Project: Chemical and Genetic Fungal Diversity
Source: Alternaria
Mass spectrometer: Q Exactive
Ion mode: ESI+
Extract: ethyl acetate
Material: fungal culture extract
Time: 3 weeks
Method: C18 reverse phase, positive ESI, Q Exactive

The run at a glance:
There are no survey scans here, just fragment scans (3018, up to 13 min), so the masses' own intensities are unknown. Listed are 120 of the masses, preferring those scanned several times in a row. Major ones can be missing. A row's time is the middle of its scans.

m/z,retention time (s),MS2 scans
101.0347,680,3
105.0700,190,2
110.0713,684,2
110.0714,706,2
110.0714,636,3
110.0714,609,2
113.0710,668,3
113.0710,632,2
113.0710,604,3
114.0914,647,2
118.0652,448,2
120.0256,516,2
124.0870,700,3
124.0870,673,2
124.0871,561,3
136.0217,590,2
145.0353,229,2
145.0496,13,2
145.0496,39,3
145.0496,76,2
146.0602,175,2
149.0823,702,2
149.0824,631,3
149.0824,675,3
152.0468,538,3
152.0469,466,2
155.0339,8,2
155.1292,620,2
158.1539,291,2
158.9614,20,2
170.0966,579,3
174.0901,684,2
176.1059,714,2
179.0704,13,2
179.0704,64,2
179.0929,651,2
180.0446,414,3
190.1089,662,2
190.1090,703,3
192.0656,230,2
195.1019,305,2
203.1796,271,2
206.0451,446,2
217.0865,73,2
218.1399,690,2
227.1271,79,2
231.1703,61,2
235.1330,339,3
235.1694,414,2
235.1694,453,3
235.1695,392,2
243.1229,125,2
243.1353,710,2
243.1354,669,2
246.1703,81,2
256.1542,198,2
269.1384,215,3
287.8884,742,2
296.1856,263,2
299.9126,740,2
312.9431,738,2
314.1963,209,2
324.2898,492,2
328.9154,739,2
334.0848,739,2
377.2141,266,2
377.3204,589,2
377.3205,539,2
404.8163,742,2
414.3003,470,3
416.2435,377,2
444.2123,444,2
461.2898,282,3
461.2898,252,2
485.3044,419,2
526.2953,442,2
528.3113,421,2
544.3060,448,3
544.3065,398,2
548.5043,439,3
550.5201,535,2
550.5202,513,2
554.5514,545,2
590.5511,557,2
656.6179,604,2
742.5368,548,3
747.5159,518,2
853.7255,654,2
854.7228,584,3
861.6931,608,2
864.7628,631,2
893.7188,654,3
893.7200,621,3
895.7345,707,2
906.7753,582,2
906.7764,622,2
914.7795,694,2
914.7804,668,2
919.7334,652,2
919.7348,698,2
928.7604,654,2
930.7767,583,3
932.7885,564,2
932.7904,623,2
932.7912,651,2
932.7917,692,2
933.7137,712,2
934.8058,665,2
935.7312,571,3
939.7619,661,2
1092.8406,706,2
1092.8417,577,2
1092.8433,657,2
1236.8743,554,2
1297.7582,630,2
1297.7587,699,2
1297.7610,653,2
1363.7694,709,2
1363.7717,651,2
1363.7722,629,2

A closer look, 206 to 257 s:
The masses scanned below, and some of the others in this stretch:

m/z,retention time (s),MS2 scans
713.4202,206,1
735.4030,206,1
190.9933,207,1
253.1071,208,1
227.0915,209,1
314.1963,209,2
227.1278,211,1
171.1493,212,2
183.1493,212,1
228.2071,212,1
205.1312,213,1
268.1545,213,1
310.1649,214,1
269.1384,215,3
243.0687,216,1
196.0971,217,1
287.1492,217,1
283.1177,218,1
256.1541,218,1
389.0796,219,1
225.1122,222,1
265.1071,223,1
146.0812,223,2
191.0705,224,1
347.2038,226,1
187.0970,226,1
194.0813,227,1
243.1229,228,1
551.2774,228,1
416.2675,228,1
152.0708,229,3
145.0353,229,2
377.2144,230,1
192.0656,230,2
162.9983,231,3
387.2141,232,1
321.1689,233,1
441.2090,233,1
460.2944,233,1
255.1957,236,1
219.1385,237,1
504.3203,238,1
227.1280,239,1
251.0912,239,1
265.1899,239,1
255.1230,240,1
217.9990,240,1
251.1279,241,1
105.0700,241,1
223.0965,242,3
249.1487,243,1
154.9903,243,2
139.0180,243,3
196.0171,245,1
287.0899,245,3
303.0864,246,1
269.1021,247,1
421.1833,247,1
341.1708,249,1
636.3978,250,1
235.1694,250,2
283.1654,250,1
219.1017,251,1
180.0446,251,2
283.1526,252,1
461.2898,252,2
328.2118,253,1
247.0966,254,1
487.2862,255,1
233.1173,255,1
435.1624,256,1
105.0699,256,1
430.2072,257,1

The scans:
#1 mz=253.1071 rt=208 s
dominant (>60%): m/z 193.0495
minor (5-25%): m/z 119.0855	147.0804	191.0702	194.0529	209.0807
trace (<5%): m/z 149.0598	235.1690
Likely formula C13H16O5 ([M+H]+, ion C13H17O5+). Estimated probability 0.97.
Peak formulas, by exact mass: 119.0855 = C9H11+ | 147.0804 = C10H11O+ | 149.0598 = C9H9O2+ | 191.0702 = C11H11O3+ | 193.0495 = C10H9O4+ | 209.0807 = C11H13O4+
Chance of each structure for C13H16O5 [M+H]+: 4-(3-hydroxybutanoyl)-3-methoxy-5-methylbenzoic acid, COc1cc(C(=O)O)cc(C)c1C(=O)CC(C)O, p=50% | Pyrenochaetic acid E, COc1cc(C(=O)O)cc(C)c1C(=O)CCCO, p=3% | something else, p=47%

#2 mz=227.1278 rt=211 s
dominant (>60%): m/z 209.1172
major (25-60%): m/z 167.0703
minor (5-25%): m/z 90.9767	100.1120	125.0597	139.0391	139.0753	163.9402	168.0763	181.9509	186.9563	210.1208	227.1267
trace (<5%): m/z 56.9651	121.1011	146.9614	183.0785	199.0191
Likely formula C12H18O4 ([M+H]+, ion C12H19O4+). Estimated probability 0.96.
Peak formulas, by exact mass: 121.1011 = C9H13+ | 125.0597 = C7H9O2+ | 139.0391 = C7H7O3+ | 139.0753 = C8H11O2+ | 167.0703 = C9H11O3+ | 209.1172 = C12H17O3+ | 227.1267 = C12H19O4+ (precursor)
Chance of each structure for C12H18O4 [M+H]+: Scopupyrone, COc1cc(C(C)CC(C)O)oc(=O)c1C, p=31% | something else, p=69%

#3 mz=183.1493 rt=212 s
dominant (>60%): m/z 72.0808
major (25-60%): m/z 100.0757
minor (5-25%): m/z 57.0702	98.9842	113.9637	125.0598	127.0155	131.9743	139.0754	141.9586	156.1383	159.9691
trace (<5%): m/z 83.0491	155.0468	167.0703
The ion is C10H19N2O+. Another ion of the same compound would help confirm this. Estimated probability 0.92.
Peak formulas, by exact mass: 57.0702 = C4H9+ | 72.0808 = C4H10N+ | 83.0491 = C5H7O+ | 100.0757 = C5H10NO+ | 156.1383 = C9H18NO+

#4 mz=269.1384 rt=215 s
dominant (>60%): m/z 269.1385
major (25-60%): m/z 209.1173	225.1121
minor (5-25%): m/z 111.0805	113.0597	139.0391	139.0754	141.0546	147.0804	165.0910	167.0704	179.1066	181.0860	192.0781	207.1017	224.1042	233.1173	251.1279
The ion is C14H21O5+. Estimated probability 1.00.
Peak formulas, by exact mass: 111.0805 = C7H11O+ | 113.0597 = C6H9O2+ | 139.0391 = C7H7O3+ | 139.0754 = C8H11O2+ | 141.0546 = C7H9O3+ | 147.0804 = C10H11O+ | 165.0910 = C10H13O2+ | 167.0704 = C9H11O3+ | 179.1066 = C11H15O2+ | 181.0860 = C10H13O3+ | 192.0781 = C11H12O3+• | 207.1017 = C12H15O3+ | 209.1173 = C12H17O3+ | 224.1042 = C12H16O4+• | 225.1121 = C12H17O4+ | 233.1173 = C14H17O3+ | 251.1279 = C14H19O4+ | 269.1385 = C14H21O5+ (precursor)

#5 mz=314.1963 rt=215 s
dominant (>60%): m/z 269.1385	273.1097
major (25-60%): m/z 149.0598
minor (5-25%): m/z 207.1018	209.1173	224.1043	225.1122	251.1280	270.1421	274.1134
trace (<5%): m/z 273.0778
The ion is C16H28NO5+. Estimated probability 0.96.
Peak formulas, by exact mass: 149.0598 = C9H9O2+ | 209.1173 = C12H17O3+ | 225.1122 = C12H17O4+ | 251.1280 = C14H19O4+ | 269.1385 = C14H21O5+

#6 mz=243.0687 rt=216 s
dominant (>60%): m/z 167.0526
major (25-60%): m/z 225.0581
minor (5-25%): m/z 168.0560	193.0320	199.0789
Likely formula C11H14O4S ([M+H]+, ion C11H15O4S+). Estimated probability 0.99.
Peak formulas, by exact mass: 167.0526 = C9H11OS+ | 193.0320 = C10H9O2S+ | 199.0789 = C10H15O2S+ | 225.0581 = C11H13O3S+
Chance of each structure for C11H14O4S [M+H]+: COC(=CC(=O)O)C1=C(C)SC(C)CC1=O, p=44% | COC(=CC(=O)O)C1=C(C)SC(=O)CC1C, p=18% | 3,4-diethyl-5-methoxycarbonylthiophene-2-carboxylic acid, CCc1c(C(=O)O)sc(C(=O)OC)c1CC, p=3% | something else, p=35%

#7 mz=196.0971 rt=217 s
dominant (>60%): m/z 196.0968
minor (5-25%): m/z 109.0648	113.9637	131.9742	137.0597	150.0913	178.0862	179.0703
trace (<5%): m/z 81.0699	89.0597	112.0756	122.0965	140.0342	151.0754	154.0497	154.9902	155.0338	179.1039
The ion is C10H14NO3+. Estimated probability 0.99.
Peak formulas, by exact mass: 81.0699 = C6H9+ | 89.0597 = C4H9O2+ | 109.0648 = C7H9O+ | 112.0756 = C6H10NO+ | 122.0965 = C8H12N+ | 137.0597 = C8H9O2+ | 140.0342 = C6H6NO3+ | 150.0913 = C9H12NO+ | 151.0754 = C9H11O2+ | 154.0497 = C7H8NO3+ | 178.0862 = C10H12NO2+ | 179.0703 = C10H11O3+ | 196.0968 = C10H14NO3+ (precursor)

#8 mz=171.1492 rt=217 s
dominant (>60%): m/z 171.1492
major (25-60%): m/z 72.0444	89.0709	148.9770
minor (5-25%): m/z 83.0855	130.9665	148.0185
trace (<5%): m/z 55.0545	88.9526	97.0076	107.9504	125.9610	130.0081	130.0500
The ion is C9H19N2O+. Estimated probability 0.96.
Peak formulas, by exact mass: 55.0545 = C4H7+ | 72.0444 = C3H6NO+ | 83.0855 = C6H11+ | 89.0709 = C3H9N2O+ | 171.1492 = C9H19N2O+ (precursor)
Chance of each structure for C9H18N2O [M+H]+: 3-Cyclohexyl-1,1-dimethylurea, CN(C)C(=O)NC1CCCCC1, p=19% | something else, p=81%

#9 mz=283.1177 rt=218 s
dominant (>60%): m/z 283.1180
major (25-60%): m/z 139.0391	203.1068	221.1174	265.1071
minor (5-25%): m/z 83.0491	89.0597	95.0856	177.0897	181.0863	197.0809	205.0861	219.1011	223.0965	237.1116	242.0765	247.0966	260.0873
Likely formula C14H18O6 ([M+H]+, ion C14H19O6+). Estimated probability 0.94.
Peak formulas, by exact mass: 83.0491 = C5H7O+ | 89.0597 = C4H9O2+ | 95.0856 = C7H11+ | 139.0391 = C7H7O3+ | 181.0863 = C10H13O3+ | 197.0809 = C10H13O4+ | 203.1068 = C13H15O2+ | 205.0861 = C12H13O3+ | 219.1011 = C13H15O3+ | 221.1174 = C13H17O3+ | 223.0965 = C12H15O4+ | 237.1116 = C13H17O4+ | 247.0966 = C14H15O4+ | 265.1071 = C14H17O5+ | 283.1180 = C14H19O6+ (precursor)

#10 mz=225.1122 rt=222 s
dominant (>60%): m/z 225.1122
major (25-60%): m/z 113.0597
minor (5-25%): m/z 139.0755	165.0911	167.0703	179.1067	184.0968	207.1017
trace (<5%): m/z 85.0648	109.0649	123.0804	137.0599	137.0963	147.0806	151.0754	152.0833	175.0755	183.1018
The ion is C12H17O4+. Estimated probability 1.00.
Peak formulas, by exact mass: 85.0648 = C5H9O+ | 109.0649 = C7H9O+ | 113.0597 = C6H9O2+ | 123.0804 = C8H11O+ | 137.0599 = C8H9O2+ | 137.0963 = C9H13O+ | 139.0755 = C8H11O2+ | 147.0806 = C10H11O+ | 151.0754 = C9H11O2+ | 165.0911 = C10H13O2+ | 167.0703 = C9H11O3+ | 175.0755 = C11H11O2+ | 179.1067 = C11H15O2+ | 183.1018 = C10H15O3+ | 207.1017 = C12H15O3+ | 225.1122 = C12H17O4+ (precursor)

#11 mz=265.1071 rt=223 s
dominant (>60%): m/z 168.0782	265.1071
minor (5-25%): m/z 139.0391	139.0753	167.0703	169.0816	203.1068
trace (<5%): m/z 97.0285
The ion is C14H17O5+. Estimated probability 0.99.
Peak formulas, by exact mass: 97.0285 = C5H5O2+ | 139.0391 = C7H7O3+ | 139.0753 = C8H11O2+ | 167.0703 = C9H11O3+ | 168.0782 = C9H12O3+• | 203.1068 = C13H15O2+ | 265.1071 = C14H17O5+ (precursor)

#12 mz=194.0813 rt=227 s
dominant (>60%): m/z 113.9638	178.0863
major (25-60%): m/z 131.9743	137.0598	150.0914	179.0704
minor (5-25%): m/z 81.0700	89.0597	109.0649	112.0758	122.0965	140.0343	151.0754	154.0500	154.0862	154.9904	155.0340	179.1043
The ion is C10H12NO3+. A better scan would help confirm this.

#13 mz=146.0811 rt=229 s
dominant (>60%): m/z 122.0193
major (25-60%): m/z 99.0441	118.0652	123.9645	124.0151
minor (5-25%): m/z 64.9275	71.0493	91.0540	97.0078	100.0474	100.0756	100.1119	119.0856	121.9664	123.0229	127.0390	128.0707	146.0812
Likely formula C6H11NO3 ([M+H]+, ion C6H12NO3+). Much of the strong signal is not assigned to this ion.

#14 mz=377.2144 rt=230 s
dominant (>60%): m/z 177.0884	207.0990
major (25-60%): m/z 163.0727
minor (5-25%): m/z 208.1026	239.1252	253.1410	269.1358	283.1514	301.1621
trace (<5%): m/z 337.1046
Level 2: C14H28N6O6 | [M+H]+ | COCN(CO)c1nc(N(COC)COC)nc(N(COC)COC)n1.
Peak formulas, by exact mass: 163.0727 = C6H7N6+ | 177.0884 = C7H9N6+ | 207.0990 = C8H11N6O+ | 283.1514 = C11H19N6O3+ | 301.1621 = C11H21N6O4+

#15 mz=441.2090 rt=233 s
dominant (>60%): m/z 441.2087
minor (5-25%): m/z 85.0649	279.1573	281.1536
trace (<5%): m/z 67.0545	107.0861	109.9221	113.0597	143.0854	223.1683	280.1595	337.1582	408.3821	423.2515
Likely formula C20H34O9 ([M+Na]+, ion C20H34NaO9+). A better scan would help confirm this. Estimated probability 0.89.
Peak formulas, by exact mass: 67.0545 = C5H7+ | 85.0649 = C5H9O+ | 107.0861 = C8H11+ | 113.0597 = C6H9O2+ | 143.0854 = C11H11+ | 279.1573 = C14H24NaO4+ | 281.1536 = C19H21O2+ | 441.2087 = C20H34NaO9+ (precursor)

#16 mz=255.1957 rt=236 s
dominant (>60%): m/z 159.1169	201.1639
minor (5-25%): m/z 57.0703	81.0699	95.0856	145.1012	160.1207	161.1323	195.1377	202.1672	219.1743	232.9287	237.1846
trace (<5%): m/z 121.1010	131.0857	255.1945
The ion is C15H27O3+. Estimated probability 1.00.
Peak formulas, by exact mass: 57.0703 = C4H9+ | 81.0699 = C6H9+ | 95.0856 = C7H11+ | 121.1010 = C9H13+ | 131.0857 = C10H11+ | 159.1169 = C12H15+ | 161.1323 = C12H17+ | 195.1377 = C12H19O2+ | 201.1639 = C15H21+ | 219.1743 = C15H23O+ | 237.1846 = C15H25O2+ | 255.1945 = C15H27O3+ (precursor)

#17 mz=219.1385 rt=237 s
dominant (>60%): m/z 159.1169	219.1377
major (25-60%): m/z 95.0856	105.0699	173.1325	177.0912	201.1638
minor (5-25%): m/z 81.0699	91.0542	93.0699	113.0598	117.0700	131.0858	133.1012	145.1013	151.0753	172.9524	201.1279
The ion is C14H19O2+. Estimated probability 1.00.
Peak formulas, by exact mass: 81.0699 = C6H9+ | 91.0542 = C7H7+ | 93.0699 = C7H9+ | 95.0856 = C7H11+ | 105.0699 = C8H9+ | 113.0598 = C6H9O2+ | 117.0700 = C9H9+ | 131.0858 = C10H11+ | 133.1012 = C10H13+ | 145.1013 = C11H13+ | 151.0753 = C9H11O2+ | 159.1169 = C12H15+ | 173.1325 = C13H17+ | 177.0912 = C11H13O2+ | 201.1279 = C14H17O+ | 219.1377 = C14H19O2+ (precursor)

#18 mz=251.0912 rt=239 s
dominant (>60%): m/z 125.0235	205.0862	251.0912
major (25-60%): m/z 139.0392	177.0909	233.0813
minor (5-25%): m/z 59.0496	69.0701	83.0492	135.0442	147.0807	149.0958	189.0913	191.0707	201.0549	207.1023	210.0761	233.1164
Likely formula C13H14O5 ([M+H]+, ion C13H15O5+). Estimated probability 0.94.
Peak formulas, by exact mass: 59.0496 = C3H7O+ | 69.0701 = C5H9+ | 83.0492 = C5H7O+ | 125.0235 = C6H5O3+ | 135.0442 = C8H7O2+ | 139.0392 = C7H7O3+ | 147.0807 = C10H11O+ | 149.0958 = C10H13O+ | 177.0909 = C11H13O2+ | 189.0913 = C12H13O2+ | 191.0707 = C11H11O3+ | 201.0549 = C12H9O3+ | 205.0862 = C12H13O3+ | 207.1023 = C12H15O3+ | 233.0813 = C13H13O4+ | 251.0912 = C13H15O5+ (precursor)

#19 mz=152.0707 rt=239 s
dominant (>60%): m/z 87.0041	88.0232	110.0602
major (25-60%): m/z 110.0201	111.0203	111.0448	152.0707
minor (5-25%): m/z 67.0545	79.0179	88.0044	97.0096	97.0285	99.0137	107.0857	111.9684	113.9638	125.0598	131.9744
Likely formula C8H9NO2 ([M+H]+, ion C8H10NO2+). Much of the strong signal is not assigned to this ion.

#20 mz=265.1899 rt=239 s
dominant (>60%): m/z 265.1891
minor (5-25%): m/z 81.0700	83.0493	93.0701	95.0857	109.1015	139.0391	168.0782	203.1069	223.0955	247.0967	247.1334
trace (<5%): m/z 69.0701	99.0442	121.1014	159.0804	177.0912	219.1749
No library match. Formula: undetermined. Small ions: 121.1014 C9H13+, 109.1015 C8H13+, 99.0442 C5H7O2+, 95.0857 C7H11+, 93.0701 C7H9+, 83.0493 C5H7O+, 81.0700 C6H9+, 69.0701 C5H9+.

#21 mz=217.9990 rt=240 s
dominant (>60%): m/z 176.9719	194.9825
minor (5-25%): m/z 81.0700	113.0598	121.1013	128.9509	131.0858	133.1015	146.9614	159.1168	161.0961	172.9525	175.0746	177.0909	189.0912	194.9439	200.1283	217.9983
Reads as iron adduct ion (FeC5H10N2O4+). A better scan would help confirm this. Estimated probability 0.74.

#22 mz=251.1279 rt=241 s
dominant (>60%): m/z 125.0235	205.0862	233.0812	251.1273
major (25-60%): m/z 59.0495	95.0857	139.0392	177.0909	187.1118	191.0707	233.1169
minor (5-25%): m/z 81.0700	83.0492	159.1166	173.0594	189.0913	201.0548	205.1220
Likely formula C14H18O4 ([M+H]+, ion C14H19O4+). Estimated probability 0.82.
Peak formulas, by exact mass: 59.0495 = C3H7O+ | 81.0700 = C6H9+ | 83.0492 = C5H7O+ | 95.0857 = C7H11+ | 125.0235 = C6H5O3+ | 139.0392 = C7H7O3+ | 159.1166 = C12H15+ | 173.0594 = C11H9O2+ | 177.0909 = C11H13O2+ | 187.1118 = C13H15O+ | 189.0913 = C12H13O2+ | 191.0707 = C11H11O3+ | 205.0862 = C12H13O3+ | 205.1220 = C13H17O2+ | 233.1169 = C14H17O3+ | 251.1273 = C14H19O4+ (precursor)

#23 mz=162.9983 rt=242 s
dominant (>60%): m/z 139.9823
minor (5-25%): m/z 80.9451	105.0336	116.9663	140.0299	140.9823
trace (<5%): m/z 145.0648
Reads as inorganic or metal-containing ion. A better scan would help confirm this. Estimated probability 0.78.

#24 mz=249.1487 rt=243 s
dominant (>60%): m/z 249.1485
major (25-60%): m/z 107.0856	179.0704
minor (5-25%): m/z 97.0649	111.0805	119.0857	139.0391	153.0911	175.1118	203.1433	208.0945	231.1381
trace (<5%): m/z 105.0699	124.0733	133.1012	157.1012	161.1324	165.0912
The ion is C15H21O3+. Estimated probability 1.00.
Peak formulas, by exact mass: 97.0649 = C6H9O+ | 105.0699 = C8H9+ | 107.0856 = C8H11+ | 111.0805 = C7H11O+ | 119.0857 = C9H11+ | 133.1012 = C10H13+ | 139.0391 = C7H7O3+ | 153.0911 = C9H13O2+ | 157.1012 = C12H13+ | 161.1324 = C12H17+ | 165.0912 = C10H13O2+ | 175.1118 = C12H15O+ | 179.0704 = C10H11O3+ | 203.1433 = C14H19O+ | 231.1381 = C15H19O2+ | 249.1485 = C15H21O3+ (precursor)

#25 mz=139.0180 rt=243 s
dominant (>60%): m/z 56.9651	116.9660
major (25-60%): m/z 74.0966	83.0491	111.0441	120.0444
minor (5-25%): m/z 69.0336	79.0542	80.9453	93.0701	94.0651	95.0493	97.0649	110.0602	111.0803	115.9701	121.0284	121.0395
Reads as calcium adduct ion (CaC4H7N2O+). A better scan would help confirm this. Estimated probability 0.77.

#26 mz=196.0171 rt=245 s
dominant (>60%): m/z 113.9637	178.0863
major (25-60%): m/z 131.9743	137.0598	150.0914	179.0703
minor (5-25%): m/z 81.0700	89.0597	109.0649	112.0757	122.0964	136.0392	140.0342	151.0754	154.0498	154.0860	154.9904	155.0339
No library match. Formula: undetermined.

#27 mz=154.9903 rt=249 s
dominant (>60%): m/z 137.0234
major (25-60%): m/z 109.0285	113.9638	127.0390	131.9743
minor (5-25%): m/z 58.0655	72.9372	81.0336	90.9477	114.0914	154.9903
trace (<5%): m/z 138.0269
Reads as iron adduct ion (FeC4H7N2O+). A better scan would help confirm this. Estimated probability 0.91.

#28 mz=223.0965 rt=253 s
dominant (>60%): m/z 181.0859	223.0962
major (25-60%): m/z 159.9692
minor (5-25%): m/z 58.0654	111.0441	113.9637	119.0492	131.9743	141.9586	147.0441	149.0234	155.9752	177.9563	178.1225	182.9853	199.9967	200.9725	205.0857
Likely formula C12H14O4 ([M+H]+, ion C12H15O4+). A better scan would help confirm this. Estimated probability 0.92.
Peak formulas, by exact mass: 111.0441 = C6H7O2+ | 119.0492 = C8H7O+ | 147.0441 = C9H7O2+ | 149.0234 = C8H5O3+ | 181.0859 = C10H13O3+ | 205.0857 = C12H13O3+ | 223.0962 = C12H15O4+ (precursor)

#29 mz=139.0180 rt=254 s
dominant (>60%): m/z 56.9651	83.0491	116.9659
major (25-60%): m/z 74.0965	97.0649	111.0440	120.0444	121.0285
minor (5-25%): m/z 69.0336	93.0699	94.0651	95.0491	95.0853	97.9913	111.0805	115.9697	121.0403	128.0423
Reads as calcium adduct ion (CaC4H7N2O+). A better scan would help confirm this. Estimated probability 0.77.

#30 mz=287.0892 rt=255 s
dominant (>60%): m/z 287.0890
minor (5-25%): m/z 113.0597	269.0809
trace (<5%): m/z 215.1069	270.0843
The ion is C14H16NaO5+. Another ion of the same compound would help confirm this.

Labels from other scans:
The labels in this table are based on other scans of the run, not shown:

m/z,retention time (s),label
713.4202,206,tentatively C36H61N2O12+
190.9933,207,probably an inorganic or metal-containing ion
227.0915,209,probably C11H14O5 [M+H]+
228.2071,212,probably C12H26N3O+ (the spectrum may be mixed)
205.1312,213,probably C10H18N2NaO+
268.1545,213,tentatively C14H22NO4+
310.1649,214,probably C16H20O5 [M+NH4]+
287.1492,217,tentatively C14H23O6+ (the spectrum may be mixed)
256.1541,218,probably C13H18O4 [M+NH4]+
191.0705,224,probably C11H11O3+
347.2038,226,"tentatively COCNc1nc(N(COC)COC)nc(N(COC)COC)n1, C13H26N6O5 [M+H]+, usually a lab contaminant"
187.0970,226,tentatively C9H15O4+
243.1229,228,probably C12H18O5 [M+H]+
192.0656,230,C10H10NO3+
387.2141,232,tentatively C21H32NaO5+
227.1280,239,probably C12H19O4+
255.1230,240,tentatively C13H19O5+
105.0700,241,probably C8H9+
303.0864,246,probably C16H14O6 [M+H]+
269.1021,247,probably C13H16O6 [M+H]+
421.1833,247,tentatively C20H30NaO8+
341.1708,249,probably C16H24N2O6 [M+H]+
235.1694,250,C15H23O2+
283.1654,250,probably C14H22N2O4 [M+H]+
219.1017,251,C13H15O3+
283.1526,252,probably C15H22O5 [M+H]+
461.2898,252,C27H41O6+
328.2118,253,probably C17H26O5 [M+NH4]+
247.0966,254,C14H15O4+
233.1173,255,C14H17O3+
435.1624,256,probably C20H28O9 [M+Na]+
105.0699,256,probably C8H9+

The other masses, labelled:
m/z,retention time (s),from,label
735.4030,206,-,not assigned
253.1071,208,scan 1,probably C13H16O5 [M+H]+
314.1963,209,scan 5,C16H28NO5+
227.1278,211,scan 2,probably C12H18O4 [M+H]+
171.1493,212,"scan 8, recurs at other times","C9H19N2O+ (perhaps background, or a peak's tail)"
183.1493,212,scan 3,probably C10H19N2O+
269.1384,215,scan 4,C14H21O5+
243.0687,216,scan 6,probably C11H14O4S [M+H]+
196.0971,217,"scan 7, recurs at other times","C10H14NO3+ (perhaps background, or a peak's tail)"
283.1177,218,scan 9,probably C14H18O6 [M+H]+
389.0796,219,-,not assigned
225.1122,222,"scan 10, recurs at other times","C12H17O4+ (perhaps background, or a peak's tail)"
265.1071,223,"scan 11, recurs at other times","C14H17O5+ (perhaps background, or a peak's tail)"
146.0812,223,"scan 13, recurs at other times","probably C6H11NO3 [M+H]+ (the spectrum may be mixed) (perhaps background, or a peak's tail)"
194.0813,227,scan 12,probably C10H12NO3+
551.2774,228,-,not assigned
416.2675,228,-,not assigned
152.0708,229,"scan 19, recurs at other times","probably C8H9NO2 [M+H]+ (the spectrum may be mixed) (perhaps background, or a peak's tail)"
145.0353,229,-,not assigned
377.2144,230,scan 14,"putatively COCN(CO)c1nc(N(COC)COC)nc(N(COC)COC)n1, C14H28N6O6 [M+H]+, usually a lab contaminant"
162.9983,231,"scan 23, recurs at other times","probably an inorganic or metal-containing ion (perhaps background, or a peak's tail)"
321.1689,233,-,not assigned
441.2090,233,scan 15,probably C20H34O9 [M+Na]+
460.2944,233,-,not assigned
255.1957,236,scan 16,C15H27O3+
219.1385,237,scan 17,C14H19O2+
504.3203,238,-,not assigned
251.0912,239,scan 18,probably C13H14O5 [M+H]+
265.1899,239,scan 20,not assigned
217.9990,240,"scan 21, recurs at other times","probably an iron adduct ion (perhaps background, or a peak's tail)"
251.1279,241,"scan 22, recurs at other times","probably C14H18O4 [M+H]+ (perhaps background, or a peak's tail)"
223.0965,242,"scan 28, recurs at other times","probably C12H14O4 [M+H]+ (perhaps background, or a peak's tail)"
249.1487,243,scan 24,C15H21O3+
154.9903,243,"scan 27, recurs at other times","probably an iron adduct ion (perhaps background, or a peak's tail)"
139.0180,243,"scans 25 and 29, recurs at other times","probably a calcium adduct ion (perhaps background, or a peak's tail)"
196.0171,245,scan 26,not assigned
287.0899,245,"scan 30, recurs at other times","probably C14H16NaO5+ (perhaps background, or a peak's tail)"
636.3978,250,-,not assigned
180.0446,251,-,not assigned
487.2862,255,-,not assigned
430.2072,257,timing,probably [M+NH4]+ of the molecule that gives 435.1624 (C20H28O9)

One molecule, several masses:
- At 256 s, 2 masses probably come from one molecule, C20H28O9: 435.1624 [M+Na]+ and 430.2072 [M+NH4]+.